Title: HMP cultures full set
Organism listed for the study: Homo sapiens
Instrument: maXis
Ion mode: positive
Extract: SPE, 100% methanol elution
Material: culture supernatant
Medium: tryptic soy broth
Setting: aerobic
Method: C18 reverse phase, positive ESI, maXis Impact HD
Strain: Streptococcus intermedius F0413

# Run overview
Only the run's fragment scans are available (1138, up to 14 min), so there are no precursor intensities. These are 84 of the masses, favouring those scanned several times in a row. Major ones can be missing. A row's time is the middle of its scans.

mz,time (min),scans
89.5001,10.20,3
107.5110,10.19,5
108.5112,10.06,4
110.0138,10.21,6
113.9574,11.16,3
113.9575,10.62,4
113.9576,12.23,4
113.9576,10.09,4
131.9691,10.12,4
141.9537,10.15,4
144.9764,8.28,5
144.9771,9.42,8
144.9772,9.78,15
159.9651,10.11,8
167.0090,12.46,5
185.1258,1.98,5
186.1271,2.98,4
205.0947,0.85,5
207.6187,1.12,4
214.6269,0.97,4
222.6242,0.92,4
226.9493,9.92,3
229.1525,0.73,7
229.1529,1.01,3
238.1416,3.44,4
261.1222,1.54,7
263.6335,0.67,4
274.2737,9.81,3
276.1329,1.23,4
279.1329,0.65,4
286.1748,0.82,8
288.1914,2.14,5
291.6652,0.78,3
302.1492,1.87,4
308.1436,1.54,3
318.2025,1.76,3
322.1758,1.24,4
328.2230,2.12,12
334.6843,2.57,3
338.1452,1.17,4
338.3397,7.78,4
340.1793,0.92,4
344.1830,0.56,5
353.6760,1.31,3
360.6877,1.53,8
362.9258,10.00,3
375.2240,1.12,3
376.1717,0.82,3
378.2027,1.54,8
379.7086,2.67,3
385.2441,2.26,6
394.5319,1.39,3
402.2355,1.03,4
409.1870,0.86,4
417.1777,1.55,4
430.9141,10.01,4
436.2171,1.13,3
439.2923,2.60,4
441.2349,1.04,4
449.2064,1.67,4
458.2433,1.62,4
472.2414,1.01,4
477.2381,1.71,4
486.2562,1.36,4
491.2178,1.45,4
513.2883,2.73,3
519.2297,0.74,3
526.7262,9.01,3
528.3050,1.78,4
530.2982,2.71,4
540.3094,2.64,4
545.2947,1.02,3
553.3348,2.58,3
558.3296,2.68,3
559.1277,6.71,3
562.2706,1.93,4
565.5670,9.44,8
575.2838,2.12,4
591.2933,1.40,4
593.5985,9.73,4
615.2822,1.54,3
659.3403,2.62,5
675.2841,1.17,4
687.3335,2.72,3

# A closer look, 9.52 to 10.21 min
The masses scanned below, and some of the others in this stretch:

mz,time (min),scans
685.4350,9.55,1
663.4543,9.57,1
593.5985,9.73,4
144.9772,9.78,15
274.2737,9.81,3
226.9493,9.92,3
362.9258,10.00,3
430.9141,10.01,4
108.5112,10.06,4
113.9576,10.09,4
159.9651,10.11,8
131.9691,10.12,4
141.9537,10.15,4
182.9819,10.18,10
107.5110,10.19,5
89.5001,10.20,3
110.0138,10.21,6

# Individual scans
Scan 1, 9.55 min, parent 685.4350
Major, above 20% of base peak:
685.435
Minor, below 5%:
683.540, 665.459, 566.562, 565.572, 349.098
Composition C42H63NaO4P+; not identified further. Another ion of the same compound would help confirm this.

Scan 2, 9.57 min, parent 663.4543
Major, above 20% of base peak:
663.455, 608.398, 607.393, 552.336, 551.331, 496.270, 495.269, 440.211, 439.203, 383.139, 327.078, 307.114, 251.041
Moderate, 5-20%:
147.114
Likely Tris(2,4-di-tert-butylphenyl)phosphate, CC(C)(C)c1ccc(OP(=O)(Oc2ccc(C(C)(C)C)cc2C(C)(C)C)Oc2ccc(C(C)(C)C)cc2C(C)(C)C)c(C(C)(C)C)c1 (C42H63O4P, [M+H]+). (p = 0.72).
Structure candidates for C42H63O4P [M+H]+, most likely first:
- Tris(2,4-di-tert-butylphenyl)phosphate, CC(C)(C)c1ccc(OP(=O)(Oc2ccc(C(C)(C)C)cc2C(C)(C)C)Oc2ccc(C(C)(C)C)cc2C(C)(C)C)c(C(C)(C)C)c1 72%
- something else 28%
Peak assignments:
- 383.139 = C22H24O4P+
- 439.203 = C26H32O4P+
- 440.211 = C26H33O4P+•
- 551.331 = C34H48O4P+
- 607.393 = C38H56O4P+ (loss of C4H8)
- 608.398 = C38H57O4P+•
- 663.455 = C42H64O4P+ (precursor)

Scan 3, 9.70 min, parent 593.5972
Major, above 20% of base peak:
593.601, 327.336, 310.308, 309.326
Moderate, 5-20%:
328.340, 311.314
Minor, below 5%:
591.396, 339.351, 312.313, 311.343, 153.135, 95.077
Likely CCCCCCCCCCCCCCCCCC(=O)NCCNC(=O)CCCCCCCCCCCCCCCCC or a close isomer (C38H76N2O2, [M+H]+). (p = 0.74). Class: Fatty Acyls.
Peak assignments:
- 309.326 = C20H41N2+
- 310.308 = C20H40NO+
- 327.336 = C20H43N2O+
- 593.601 = C38H77N2O2+ (precursor)

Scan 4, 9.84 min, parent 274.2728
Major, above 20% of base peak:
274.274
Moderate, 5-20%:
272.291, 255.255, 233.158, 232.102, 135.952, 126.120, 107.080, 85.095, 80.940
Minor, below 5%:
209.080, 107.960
Composition C16H36NO2+; not identified further. This scan alone may not settle the call.

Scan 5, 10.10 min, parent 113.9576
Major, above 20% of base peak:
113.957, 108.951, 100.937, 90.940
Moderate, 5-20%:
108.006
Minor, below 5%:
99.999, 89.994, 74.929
Reads as inorganic or metal-containing ion. This scan alone may not settle the call. (p = 0.76)

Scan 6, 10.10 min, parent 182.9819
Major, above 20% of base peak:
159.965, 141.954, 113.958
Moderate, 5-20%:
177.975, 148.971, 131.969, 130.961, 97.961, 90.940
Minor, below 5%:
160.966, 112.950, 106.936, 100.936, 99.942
Reads as inorganic or metal-containing ion. (p = 0.80)

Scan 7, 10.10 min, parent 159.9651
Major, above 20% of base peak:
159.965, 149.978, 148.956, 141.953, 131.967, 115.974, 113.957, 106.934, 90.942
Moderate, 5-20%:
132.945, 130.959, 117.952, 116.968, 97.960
Reads as inorganic or metal-containing ion. (p = 0.80)

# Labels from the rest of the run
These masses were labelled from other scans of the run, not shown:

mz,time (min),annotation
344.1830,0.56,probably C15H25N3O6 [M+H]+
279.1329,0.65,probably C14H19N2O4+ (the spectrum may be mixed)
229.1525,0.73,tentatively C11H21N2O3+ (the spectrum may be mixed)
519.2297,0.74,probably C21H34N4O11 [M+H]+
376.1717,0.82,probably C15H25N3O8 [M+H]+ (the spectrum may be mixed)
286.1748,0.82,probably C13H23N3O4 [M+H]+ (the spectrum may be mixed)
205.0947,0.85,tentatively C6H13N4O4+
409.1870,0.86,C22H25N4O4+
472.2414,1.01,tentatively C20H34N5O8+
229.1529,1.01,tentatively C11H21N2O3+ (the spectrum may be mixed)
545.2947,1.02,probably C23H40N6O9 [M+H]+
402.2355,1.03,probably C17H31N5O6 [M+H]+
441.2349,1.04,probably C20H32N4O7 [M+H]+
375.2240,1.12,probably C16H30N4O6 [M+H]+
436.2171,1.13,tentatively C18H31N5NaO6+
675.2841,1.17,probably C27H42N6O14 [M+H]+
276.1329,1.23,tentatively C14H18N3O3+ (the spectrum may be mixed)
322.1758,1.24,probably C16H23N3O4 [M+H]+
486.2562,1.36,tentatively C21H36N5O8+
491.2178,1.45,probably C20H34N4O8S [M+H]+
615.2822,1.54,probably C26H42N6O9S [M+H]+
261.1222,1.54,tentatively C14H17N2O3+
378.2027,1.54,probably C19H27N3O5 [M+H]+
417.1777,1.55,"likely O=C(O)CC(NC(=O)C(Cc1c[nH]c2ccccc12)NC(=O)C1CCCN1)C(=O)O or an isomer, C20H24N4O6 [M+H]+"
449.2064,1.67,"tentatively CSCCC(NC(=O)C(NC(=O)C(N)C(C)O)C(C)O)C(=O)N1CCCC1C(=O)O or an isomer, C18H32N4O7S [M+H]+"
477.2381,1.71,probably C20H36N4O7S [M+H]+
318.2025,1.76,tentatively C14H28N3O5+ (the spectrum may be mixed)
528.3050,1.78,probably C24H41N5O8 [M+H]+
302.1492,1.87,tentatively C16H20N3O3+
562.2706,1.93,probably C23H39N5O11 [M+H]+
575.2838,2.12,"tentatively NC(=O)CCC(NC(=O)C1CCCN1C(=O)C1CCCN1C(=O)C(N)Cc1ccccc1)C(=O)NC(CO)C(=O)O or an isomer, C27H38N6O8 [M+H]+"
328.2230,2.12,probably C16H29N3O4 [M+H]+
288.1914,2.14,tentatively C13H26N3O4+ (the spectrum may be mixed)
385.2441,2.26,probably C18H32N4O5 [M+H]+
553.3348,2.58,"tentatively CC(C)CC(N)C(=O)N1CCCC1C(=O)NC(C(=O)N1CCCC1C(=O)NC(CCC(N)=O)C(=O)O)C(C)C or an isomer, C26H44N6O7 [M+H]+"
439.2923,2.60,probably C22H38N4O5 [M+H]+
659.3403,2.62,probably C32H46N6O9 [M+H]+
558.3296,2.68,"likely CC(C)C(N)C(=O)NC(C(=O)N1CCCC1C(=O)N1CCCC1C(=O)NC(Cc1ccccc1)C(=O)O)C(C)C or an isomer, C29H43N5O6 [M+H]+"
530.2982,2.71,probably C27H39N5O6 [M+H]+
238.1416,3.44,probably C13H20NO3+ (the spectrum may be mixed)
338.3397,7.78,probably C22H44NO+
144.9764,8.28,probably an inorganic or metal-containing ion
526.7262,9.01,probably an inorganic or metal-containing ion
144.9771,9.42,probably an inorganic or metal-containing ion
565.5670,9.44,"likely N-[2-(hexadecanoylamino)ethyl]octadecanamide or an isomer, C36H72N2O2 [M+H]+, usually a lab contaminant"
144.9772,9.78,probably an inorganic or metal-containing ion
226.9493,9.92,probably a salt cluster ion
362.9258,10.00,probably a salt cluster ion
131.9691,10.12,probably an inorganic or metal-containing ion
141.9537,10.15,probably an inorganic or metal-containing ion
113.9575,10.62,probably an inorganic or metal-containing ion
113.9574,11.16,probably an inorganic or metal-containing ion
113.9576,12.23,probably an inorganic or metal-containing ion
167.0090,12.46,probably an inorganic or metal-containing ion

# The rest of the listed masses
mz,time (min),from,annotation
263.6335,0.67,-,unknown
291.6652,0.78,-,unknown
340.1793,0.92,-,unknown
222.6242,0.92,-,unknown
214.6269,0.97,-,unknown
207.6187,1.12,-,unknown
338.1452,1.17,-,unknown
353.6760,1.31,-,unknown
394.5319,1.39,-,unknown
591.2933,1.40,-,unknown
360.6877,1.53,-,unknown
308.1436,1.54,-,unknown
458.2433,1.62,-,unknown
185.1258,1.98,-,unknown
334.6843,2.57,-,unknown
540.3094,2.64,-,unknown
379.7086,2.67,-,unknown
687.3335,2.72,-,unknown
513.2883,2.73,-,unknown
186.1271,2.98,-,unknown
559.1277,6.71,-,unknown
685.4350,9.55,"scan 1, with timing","probably [M+Na]+ of the molecule that gives 663.4543 (likely Tris(2,4-di-tert-butylphenyl)phosphate), usually a lab contaminant"
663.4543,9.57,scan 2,"likely Tris(2,4-di-tert-butylphenyl)phosphate, C42H63O4P [M+H]+, usually a lab contaminant"
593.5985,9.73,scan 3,"likely CCCCCCCCCCCCCCCCCC(=O)NCCNC(=O)CCCCCCCCCCCCCCCCC or an isomer, C38H76N2O2 [M+H]+, usually a lab contaminant"
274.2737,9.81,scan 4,probably C16H36NO2+
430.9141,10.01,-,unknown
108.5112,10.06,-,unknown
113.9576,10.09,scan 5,probably an inorganic or metal-containing ion
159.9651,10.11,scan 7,probably an inorganic or metal-containing ion
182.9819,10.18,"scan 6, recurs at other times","probably an inorganic or metal-containing ion (perhaps background, or a peak's tail)"
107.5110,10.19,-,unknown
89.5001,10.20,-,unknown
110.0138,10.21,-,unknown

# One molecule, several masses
- At 9.57 min, 2 masses probably come from one molecule, likely Tris(2,4-di-tert-butylphenyl)phosphate (C42H63O4P), usually a lab contaminant: 663.4543 [M+H]+ and 685.4350 [M+Na]+.